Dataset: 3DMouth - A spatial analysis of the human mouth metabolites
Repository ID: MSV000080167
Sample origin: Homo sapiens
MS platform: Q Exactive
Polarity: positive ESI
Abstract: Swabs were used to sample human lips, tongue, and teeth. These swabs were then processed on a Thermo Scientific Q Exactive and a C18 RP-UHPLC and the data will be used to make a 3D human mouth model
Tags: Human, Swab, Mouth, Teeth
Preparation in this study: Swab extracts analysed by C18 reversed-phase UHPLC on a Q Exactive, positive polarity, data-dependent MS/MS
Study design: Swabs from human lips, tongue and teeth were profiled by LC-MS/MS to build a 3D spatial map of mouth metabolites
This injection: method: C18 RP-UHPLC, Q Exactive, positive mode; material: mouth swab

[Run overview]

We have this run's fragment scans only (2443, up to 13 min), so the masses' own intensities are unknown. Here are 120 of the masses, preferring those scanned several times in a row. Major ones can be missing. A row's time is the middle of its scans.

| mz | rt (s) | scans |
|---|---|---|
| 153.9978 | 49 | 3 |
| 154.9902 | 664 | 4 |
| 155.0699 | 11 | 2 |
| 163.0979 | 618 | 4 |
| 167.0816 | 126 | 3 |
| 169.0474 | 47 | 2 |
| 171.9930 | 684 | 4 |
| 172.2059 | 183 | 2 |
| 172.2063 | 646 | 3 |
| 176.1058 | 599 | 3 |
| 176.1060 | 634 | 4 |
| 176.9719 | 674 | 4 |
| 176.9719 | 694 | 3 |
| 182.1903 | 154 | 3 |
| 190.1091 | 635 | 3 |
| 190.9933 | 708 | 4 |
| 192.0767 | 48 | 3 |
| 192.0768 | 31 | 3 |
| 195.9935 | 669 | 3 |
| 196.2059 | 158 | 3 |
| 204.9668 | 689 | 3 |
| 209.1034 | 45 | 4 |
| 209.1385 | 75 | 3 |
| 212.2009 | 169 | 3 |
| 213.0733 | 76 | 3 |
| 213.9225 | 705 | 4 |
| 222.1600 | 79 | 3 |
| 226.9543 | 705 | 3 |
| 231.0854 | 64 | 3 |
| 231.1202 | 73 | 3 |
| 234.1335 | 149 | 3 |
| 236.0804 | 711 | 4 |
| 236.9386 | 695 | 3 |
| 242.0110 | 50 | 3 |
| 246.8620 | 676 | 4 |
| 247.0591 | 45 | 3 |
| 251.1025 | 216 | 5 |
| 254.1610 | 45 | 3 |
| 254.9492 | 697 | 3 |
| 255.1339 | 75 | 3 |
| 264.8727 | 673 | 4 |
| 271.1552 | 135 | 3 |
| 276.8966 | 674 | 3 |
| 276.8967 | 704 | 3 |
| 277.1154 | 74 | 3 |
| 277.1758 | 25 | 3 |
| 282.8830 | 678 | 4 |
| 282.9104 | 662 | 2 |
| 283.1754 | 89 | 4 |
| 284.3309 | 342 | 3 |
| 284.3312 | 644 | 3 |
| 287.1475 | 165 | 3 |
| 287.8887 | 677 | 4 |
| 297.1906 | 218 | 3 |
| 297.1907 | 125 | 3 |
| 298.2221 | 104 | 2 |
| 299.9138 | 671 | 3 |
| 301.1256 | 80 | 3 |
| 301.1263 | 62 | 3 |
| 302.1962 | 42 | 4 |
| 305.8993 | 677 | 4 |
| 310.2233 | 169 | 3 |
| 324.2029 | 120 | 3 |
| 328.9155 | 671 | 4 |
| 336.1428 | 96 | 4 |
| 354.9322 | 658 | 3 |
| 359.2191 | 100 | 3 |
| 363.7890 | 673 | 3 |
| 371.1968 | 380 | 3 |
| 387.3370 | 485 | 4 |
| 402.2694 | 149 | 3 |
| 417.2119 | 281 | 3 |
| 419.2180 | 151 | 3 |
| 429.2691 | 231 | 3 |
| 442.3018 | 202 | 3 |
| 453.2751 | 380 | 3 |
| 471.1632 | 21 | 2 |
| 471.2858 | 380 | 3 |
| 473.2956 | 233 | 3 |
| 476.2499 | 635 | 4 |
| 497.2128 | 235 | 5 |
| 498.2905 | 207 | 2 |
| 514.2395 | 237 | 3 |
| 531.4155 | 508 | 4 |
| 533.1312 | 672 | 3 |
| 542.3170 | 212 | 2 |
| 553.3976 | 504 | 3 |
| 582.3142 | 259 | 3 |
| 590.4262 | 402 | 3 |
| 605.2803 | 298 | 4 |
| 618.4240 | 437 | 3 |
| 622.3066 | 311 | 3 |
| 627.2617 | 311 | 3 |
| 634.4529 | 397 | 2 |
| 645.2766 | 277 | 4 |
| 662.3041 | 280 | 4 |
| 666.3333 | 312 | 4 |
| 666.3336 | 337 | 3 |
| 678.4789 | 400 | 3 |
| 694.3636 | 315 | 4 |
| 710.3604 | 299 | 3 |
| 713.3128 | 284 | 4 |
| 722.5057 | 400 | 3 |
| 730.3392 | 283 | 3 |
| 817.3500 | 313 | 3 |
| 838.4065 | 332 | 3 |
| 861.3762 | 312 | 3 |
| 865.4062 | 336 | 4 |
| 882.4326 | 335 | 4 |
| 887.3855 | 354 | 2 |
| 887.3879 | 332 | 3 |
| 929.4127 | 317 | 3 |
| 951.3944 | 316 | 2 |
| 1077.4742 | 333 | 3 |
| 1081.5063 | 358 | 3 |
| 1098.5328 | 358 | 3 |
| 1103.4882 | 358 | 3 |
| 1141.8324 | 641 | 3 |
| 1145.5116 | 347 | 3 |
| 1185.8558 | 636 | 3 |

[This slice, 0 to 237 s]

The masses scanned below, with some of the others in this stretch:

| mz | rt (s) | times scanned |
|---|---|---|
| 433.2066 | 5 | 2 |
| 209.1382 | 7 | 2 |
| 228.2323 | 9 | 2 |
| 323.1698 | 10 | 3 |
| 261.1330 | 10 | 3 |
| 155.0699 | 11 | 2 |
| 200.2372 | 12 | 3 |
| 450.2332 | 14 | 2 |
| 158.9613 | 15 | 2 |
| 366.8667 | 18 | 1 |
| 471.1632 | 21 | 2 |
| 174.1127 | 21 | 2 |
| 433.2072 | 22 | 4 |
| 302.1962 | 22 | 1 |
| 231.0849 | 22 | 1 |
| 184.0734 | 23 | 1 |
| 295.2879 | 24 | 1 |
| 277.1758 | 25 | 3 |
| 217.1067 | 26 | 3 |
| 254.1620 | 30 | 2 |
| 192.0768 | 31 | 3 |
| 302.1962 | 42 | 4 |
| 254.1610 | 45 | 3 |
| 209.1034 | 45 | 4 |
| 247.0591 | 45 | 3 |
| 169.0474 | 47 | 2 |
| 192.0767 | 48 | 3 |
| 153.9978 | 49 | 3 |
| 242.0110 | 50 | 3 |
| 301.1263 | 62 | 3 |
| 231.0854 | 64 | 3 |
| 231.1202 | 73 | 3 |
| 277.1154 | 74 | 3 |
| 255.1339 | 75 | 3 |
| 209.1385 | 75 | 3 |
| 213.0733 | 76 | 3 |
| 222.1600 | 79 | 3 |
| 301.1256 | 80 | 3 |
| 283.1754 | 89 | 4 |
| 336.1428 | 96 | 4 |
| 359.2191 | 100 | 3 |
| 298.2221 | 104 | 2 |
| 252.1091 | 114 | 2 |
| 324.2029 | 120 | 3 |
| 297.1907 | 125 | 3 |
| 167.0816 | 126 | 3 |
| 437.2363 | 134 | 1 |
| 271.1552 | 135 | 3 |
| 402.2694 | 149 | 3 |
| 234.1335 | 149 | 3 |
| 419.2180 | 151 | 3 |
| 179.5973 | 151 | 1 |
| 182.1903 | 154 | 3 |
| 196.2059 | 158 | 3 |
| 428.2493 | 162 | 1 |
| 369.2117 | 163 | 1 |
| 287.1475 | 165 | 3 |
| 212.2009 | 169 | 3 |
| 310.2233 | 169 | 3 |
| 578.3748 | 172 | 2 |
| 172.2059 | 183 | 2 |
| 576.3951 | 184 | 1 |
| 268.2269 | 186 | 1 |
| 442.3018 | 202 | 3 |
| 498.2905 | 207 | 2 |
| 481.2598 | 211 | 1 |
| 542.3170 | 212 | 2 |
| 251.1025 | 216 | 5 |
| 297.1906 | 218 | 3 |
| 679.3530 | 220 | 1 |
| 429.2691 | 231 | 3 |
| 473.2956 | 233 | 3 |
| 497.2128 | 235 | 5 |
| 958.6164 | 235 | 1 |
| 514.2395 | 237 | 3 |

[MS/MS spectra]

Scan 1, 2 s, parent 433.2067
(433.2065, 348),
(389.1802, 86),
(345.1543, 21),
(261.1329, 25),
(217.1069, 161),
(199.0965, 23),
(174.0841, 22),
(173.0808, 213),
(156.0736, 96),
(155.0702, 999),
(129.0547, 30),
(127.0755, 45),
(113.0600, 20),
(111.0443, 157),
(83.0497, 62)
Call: Tentatively 1,4,7,14,17,20-hexaoxacyclohexacosane-8,13,21,26-tetrone, O=C1CCCCC(=O)OCCOCCOC(=O)CCCCC(=O)OCCOCCO1 (C20H32O10, [M+H]+). Likely class: Carboxylic acids and derivatives.
Peaks: 433.2065 C20H33O10+ precursor | 127.0755 C7H11O2+ | 111.0443 C6H7O2+ | 83.0497 C5H7O+
Structure candidates for C20H32O10 [M+H]+, most likely first: 1,4,7,14,17,20-hexaoxacyclohexacosane-8,13,21,26-tetrone, O=C1CCCCC(=O)OCCOCCOC(=O)CCCCC(=O)OCCOCCO1 (0.67) | none of these (0.33)

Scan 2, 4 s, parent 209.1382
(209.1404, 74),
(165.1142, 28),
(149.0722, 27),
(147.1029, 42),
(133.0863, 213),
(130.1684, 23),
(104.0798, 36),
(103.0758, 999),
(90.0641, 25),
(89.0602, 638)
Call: [M+H]+ of C9H20O5, probably COCCOCCOCCOCCO. Likely class: Organooxygen compounds.
Peaks: 209.1404 C9H21O5+ precursor | 147.1029 C7H15O3+ (C2H6O2 lost) | 103.0758 C5H11O2+ | 89.0602 C4H9O2+
Structure candidates for C9H20O5 [M+H]+, most likely first: COCCOCCOCCOCCO (0.71) | none of these (0.29)

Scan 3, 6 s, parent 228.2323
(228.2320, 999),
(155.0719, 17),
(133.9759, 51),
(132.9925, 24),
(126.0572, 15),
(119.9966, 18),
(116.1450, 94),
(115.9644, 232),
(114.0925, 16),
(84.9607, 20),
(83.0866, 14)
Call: Ion formula probably C14H30NO+. This scan alone may not settle the call.

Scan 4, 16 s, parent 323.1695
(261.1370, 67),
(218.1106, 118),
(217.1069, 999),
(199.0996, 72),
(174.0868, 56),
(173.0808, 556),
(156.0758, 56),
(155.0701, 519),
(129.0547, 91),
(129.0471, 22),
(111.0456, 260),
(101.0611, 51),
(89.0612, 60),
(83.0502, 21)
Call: The ion is C14H27O8+.

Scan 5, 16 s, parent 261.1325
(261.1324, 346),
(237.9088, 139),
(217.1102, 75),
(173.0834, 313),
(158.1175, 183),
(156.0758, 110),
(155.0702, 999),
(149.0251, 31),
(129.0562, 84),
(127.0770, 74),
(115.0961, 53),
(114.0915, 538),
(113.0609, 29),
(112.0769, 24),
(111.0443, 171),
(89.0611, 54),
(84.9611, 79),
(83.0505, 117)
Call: Probably not a sample metabolite as such: magnesium adduct ion, MgC12H19N3O2+.

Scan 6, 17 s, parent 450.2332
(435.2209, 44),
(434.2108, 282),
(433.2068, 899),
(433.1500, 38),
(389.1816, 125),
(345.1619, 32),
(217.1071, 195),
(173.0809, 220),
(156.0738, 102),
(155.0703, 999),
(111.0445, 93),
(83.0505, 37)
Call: [M+NH4]+ of C20H32O10, probably 1,4,7,14,17,20-hexaoxacyclohexacosane-8,13,21,26-tetrone, O=C1CCCCC(=O)OCCOCCOC(=O)CCCCC(=O)OCCOCCO1. Likely class: Carboxylic acids and derivatives.
Peaks: 433.2068 C20H33O10+ (NH3 lost) | 389.1816 C18H29O9+ (C2H7NO lost) | 217.1071 C10H17O5+ | 111.0445 C6H7O2+
Structure candidates for C20H32O10 [M+NH4]+, most likely first: 1,4,7,14,17,20-hexaoxacyclohexacosane-8,13,21,26-tetrone, O=C1CCCCC(=O)OCCOCCOC(=O)CCCCC(=O)OCCOCCO1 (0.74) | none of these (0.26)

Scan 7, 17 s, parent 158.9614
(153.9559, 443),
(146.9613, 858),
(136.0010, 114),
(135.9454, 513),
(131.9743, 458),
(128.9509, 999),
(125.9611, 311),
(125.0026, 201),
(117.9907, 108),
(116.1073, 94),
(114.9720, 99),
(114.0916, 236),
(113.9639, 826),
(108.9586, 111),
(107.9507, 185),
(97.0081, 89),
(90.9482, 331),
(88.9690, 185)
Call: Likely salt cluster ion.

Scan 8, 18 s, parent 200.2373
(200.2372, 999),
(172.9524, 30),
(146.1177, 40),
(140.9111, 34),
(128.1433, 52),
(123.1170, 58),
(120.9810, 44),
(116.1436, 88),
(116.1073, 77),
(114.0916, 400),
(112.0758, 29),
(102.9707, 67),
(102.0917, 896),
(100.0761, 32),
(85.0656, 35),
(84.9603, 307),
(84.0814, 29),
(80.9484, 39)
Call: Ion formula probably C13H30N+. This scan alone may not settle the call. Some main peaks are unassigned, so the spectrum may be mixed.

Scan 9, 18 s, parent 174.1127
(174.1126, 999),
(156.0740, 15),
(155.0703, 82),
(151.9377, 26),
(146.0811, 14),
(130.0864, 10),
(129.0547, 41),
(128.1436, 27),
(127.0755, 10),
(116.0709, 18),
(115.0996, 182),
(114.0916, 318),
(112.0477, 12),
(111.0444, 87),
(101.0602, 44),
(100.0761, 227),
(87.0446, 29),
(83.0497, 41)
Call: C8H16NO3+; most likely C8H15NO3 as [M+H]+. No structure assigned.
Peaks: 174.1126 C8H16NO3+ precursor | 146.0811 C6H12NO3+ (C2H4 lost) | 129.0547 C6H9O3+ (C2H7N lost) | 116.0709 C5H10NO2+ (C3H6O lost) | 114.0916 C6H12NO+ (C2H4O2 lost) | 111.0444 C6H7O2+ | 101.0602 C5H9O2+ (C3H7NO lost) | 100.0761 C5H10NO+ (C3H6O2 lost) | 87.0446 C4H7O2+ (C4H9NO lost) | 83.0497 C5H7O+ (C3H9NO2 lost)

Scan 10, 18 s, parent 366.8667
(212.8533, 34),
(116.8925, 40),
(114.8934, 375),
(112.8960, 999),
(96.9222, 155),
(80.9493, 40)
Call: Likely inorganic or metal-containing ion.

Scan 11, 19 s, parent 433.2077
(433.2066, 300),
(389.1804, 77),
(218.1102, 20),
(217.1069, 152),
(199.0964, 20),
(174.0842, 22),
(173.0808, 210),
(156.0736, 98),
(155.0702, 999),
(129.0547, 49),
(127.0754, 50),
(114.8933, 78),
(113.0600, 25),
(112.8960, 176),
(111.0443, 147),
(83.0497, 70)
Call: Tentatively 1,4,7,14,17,20-hexaoxacyclohexacosane-8,13,21,26-tetrone, O=C1CCCCC(=O)OCCOCCOC(=O)CCCCC(=O)OCCOCCO1 (C20H32O10, [M+H]+). Likely class: Carboxylic acids and derivatives.
Peaks: 433.2066 C20H33O10+ precursor | 217.1069 C10H17O5+ | 129.0547 C6H9O3+ | 127.0754 C7H11O2+ | 111.0443 C6H7O2+ | 83.0497 C5H7O+
Structure candidates for C20H32O10 [M+H]+, most likely first: 1,4,7,14,17,20-hexaoxacyclohexacosane-8,13,21,26-tetrone, O=C1CCCCC(=O)OCCOCCOC(=O)CCCCC(=O)OCCOCCO1 (0.66) | none of these (0.34)

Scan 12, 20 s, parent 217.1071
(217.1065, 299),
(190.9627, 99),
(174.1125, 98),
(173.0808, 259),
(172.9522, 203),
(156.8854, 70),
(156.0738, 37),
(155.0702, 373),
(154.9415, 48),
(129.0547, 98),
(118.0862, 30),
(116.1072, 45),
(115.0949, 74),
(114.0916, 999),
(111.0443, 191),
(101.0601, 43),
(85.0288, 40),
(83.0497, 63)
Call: Ion formula probably C10H17O5+.

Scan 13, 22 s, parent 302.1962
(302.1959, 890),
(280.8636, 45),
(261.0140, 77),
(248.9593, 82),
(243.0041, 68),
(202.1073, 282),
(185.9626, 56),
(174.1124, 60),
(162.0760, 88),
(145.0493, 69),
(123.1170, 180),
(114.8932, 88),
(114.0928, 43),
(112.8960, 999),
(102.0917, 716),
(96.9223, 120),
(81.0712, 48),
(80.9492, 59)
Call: Ion formula probably C15H28NO5+. This scan alone may not settle the call.
Peaks: 302.1959 C15H28NO5+ precursor | 202.1073 C9H16NO4+ | 174.1124 C8H16NO3+ | 162.0760 C6H12NO4+ | 145.0493 C6H9O4+ | 123.1170 C9H15+ | 102.0917 C5H12NO+

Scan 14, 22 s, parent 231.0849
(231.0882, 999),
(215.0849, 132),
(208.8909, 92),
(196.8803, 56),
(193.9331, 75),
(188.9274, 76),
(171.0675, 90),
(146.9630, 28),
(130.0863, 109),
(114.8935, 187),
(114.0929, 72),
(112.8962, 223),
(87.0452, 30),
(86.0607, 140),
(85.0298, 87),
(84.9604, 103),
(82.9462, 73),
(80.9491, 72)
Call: Low-mass fragments fit 86.0607 C4H8NO+.

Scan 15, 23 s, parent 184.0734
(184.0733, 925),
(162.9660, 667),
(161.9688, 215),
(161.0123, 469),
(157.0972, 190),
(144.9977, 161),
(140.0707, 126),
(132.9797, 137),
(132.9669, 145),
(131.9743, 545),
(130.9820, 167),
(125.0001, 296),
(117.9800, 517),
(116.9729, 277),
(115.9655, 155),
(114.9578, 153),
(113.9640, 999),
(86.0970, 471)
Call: Ion formula probably C5H15NO4P+. Some main peaks are unassigned, so the spectrum may be mixed.

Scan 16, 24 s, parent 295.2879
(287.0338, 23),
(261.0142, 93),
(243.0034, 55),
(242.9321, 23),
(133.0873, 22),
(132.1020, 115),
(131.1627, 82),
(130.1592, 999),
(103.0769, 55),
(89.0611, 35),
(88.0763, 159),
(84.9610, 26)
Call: Low-mass fragments fit 88.0763 C4H10NO+.

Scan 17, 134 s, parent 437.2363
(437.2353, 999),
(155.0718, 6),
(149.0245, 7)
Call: [M+Na]+ of C18H38O10, probably Nonaethylene glycol, OCCOCCOCCOCCOCCOCCOCCOCCOCCO. Likely class: Organooxygen compounds. This ion alone may not settle the call.
Peaks: 437.2353 C18H38NaO10+ precursor | 149.0245 C8H5O3+

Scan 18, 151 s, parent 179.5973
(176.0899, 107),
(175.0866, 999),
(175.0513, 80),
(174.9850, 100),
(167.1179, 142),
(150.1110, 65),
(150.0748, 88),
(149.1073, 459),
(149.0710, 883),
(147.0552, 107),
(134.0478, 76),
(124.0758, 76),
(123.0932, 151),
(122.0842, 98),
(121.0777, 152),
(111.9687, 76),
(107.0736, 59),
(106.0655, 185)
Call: No confident match or formula.

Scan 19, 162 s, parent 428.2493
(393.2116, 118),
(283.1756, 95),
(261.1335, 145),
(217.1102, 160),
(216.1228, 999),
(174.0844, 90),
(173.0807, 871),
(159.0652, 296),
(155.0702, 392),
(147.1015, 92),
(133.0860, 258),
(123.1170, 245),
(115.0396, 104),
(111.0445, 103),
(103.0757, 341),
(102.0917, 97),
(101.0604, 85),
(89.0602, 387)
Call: C18H38NO10+; most likely C18H34O10 as [M+NH4]+. No structure assigned.
Peaks: 283.1756 C12H27O7+ | 217.1102 C13H15NO2+• | 159.0652 C7H11O4+ | 147.1015 C7H15O3+ | 123.1170 C9H15+ | 115.0396 C5H7O3+ | 111.0445 C6H7O2+ | 103.0757 C5H11O2+ | 101.0604 C5H9O2+ | 89.0602 C4H9O2+
Structure candidates for C18H34O10 [M+NH4]+, most likely first: O=C(O)CCCCC(=O)OCCOCCOCCOCCOCCOCCO (0.47) | bis[2-[2-(2-hydroxyethoxy)ethoxy]ethyl] hexanedioate, O=C(CCCCC(=O)OCCOCCOCCO)OCCOCCOCCO (0.03) | none of these (0.50)

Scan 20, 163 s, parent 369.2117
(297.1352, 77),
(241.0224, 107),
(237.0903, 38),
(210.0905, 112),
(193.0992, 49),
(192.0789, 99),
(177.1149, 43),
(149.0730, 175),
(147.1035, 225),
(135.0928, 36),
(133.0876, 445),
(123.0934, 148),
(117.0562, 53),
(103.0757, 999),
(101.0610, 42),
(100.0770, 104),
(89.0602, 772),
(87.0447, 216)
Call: Low-mass fragments fit 103.0757 C5H11O2+, 89.0602 C4H9O2+, 87.0447 C4H7O2+. Commonly read as 89.0602 (polyethylene glycol unit), though other structures fit.

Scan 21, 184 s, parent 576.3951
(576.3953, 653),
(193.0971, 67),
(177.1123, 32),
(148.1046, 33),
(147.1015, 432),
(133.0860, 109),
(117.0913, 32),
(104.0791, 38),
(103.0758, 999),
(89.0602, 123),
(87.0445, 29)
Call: C26H58NO12+; most likely C26H54O12 as [M+NH4]+. No structure assigned. Likely class: Organooxygen compounds.
Peaks: 576.3953 C26H58NO12+ precursor | 147.1015 C7H15O3+ | 103.0758 C5H11O2+ | 89.0602 C4H9O2+
Structure candidates for C26H54O12 [M+NH4]+, most likely first: COCCOCCOCCOCCOCCOCCOCCOCCOCCOCCOCCOC(C)C (0.47) | CCCOCCOCCOCCOCCOCCOCCOCCOCCOCCOCCOCCOC (0.10) | CCOCCOCCOCCOCCOCCOCCOCCOCCOCCOCCOCCOCC (0.03) | none of these (0.40)

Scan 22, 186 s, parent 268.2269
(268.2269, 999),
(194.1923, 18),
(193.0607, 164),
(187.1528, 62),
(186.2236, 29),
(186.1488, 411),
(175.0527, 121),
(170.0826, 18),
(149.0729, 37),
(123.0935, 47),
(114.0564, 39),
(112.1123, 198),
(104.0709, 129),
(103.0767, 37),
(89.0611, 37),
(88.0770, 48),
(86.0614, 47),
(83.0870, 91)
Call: Low-mass fragments fit 112.1123 C7H14N+, 104.0709 C4H10NO2+.

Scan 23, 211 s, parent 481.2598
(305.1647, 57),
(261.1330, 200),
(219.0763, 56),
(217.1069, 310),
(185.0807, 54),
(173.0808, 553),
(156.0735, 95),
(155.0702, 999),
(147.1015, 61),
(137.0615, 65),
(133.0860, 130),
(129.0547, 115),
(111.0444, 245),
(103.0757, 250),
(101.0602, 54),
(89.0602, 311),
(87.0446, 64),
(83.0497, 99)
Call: Low-mass fragments fit 111.0444 C6H7O2+, 103.0757 C5H11O2+, 101.0602 C5H9O2+, 89.0602 C4H9O2+, 87.0446 C4H7O2+, 83.0497 C5H7O+. Commonly read as 89.0602 (polyethylene glycol unit), though other structures fit.

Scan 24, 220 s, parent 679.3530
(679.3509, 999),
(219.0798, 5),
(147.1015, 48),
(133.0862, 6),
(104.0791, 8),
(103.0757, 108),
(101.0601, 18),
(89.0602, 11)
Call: C30H56NaO15+; most likely C30H56O15 as [M+Na]+. No structure assigned. This ion alone may not settle the call.
Peaks: 679.3509 C30H56NaO15+ precursor | 147.1015 C7H15O3+ | 103.0757 C5H11O2+ | 101.0601 C5H9O2+ | 89.0602 C4H9O2+

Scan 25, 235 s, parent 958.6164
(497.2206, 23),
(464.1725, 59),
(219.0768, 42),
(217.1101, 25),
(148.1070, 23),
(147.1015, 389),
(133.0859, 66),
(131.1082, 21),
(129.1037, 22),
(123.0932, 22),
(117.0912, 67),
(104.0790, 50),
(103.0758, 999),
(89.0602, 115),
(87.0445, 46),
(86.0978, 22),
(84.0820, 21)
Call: Low-mass fragments fit 117.0912 C6H13O2+, 103.0758 C5H11O2+, 89.0602 C4H9O2+.

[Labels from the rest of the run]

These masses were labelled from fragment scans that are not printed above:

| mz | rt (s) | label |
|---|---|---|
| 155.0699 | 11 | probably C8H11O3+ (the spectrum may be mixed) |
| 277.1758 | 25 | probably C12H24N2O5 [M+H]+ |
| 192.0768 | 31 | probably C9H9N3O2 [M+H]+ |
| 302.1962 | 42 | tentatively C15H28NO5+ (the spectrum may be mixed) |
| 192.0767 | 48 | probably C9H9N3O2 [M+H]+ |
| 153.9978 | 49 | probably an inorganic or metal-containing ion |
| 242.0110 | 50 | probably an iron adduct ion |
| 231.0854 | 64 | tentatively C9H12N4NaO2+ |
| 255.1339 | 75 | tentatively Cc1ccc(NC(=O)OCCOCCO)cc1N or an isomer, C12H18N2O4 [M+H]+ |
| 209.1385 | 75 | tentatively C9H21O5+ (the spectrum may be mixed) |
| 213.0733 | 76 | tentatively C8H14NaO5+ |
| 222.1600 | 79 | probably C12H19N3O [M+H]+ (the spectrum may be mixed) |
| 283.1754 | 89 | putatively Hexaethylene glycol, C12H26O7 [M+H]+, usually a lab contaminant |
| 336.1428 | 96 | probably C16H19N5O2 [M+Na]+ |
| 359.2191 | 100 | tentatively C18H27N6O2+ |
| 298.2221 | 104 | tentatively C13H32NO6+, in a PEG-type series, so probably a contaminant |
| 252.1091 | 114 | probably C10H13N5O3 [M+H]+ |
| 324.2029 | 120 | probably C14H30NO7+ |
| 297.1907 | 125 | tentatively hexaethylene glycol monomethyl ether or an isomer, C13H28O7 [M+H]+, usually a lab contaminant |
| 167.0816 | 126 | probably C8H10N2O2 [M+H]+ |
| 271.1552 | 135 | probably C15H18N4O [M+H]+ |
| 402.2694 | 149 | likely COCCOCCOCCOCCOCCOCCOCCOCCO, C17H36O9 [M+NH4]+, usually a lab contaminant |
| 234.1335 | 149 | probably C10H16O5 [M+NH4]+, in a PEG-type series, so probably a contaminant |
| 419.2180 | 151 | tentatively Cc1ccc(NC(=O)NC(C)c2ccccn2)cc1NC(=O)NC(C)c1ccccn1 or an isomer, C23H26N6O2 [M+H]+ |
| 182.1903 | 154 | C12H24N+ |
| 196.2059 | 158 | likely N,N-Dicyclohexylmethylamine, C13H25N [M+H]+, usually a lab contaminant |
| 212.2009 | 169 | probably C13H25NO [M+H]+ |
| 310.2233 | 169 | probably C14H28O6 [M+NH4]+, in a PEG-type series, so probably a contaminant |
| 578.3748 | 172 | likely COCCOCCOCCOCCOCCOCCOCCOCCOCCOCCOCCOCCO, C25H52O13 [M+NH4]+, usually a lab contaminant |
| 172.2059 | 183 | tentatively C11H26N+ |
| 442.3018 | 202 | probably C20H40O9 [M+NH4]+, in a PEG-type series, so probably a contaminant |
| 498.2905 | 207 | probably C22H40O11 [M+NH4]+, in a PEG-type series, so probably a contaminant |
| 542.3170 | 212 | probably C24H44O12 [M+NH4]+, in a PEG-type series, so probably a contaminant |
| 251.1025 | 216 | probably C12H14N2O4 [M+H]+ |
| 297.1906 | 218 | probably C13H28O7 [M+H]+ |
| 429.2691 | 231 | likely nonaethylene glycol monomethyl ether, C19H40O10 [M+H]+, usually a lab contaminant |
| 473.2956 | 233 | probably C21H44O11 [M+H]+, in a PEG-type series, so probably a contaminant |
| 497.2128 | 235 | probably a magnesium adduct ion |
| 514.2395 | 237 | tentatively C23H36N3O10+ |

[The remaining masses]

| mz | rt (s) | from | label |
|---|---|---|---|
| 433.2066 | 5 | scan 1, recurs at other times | tentatively 1,4,7,14,17,20-hexaoxacyclohexacosane-8,13,21,26-tetrone, C20H32O10 [M+H]+, usually a lab contaminant (perhaps background, or a peak's tail) |
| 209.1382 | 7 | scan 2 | likely COCCOCCOCCOCCO, C9H20O5 [M+H]+, usually a lab contaminant |
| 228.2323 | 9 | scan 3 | tentatively C14H30NO+ |
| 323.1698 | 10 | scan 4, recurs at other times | probably C14H27O8+ (perhaps background, or a peak's tail) |
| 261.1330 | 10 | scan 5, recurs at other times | probably a magnesium adduct ion (perhaps background, or a peak's tail) |
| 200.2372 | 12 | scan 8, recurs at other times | tentatively C13H30N+ (the spectrum may be mixed) (perhaps background, or a peak's tail) |
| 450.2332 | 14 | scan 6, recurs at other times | likely 1,4,7,14,17,20-hexaoxacyclohexacosane-8,13,21,26-tetrone, C20H32O10 [M+NH4]+, usually a lab contaminant (perhaps background, or a peak's tail) |
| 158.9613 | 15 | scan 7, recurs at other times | probably a salt cluster ion (perhaps background, or a peak's tail) |
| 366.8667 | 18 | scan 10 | probably an inorganic or metal-containing ion |
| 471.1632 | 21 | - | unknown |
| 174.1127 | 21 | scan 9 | probably C8H15NO3 [M+H]+ |
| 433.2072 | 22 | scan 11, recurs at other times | tentatively 1,4,7,14,17,20-hexaoxacyclohexacosane-8,13,21,26-tetrone, C20H32O10 [M+H]+, usually a lab contaminant (perhaps background, or a peak's tail) |
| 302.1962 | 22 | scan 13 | tentatively C15H28NO5+ |
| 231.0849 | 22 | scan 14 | unknown |
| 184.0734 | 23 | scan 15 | tentatively C5H15NO4P+ (the spectrum may be mixed) |
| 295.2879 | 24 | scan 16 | unknown |
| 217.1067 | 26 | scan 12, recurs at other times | tentatively C10H17O5+ (perhaps background, or a peak's tail) |
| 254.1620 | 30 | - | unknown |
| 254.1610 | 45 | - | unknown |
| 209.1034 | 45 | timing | probably [M+NH4]+ of the molecule that gives 192.0767 (C9H9N3O2) |
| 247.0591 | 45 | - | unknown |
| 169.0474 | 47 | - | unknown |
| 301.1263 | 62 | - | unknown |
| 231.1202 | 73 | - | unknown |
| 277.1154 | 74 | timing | probably [M+Na]+ of the molecule that gives 255.1339 (tentatively Cc1ccc(NC(=O)OCCOCCO)cc1N or an isomer) |
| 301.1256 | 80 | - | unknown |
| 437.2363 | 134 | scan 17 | likely Nonaethylene glycol, C18H38O10 [M+Na]+, usually a lab contaminant |
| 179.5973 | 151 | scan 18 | unknown |
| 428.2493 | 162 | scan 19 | probably C18H34O10 [M+NH4]+ |
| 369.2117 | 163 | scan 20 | unknown |
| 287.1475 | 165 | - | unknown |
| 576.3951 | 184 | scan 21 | probably C26H54O12 [M+NH4]+, in a PEG-type series, so probably a contaminant |
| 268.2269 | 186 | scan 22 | unknown |
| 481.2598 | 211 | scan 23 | unknown |
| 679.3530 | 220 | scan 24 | probably C30H56O15 [M+Na]+ |
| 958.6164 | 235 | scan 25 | unknown |

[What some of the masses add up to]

- At 48 s, 2 masses probably come from one molecule, C9H9N3O2: 192.0767 [M+H]+ and 209.1034 [M+NH4]+.
- At 75 s, 2 masses probably come from one molecule, tentatively Cc1ccc(NC(=O)OCCOCCO)cc1N or an isomer (C12H18N2O4): 255.1339 [M+H]+ and 277.1154 [M+Na]+.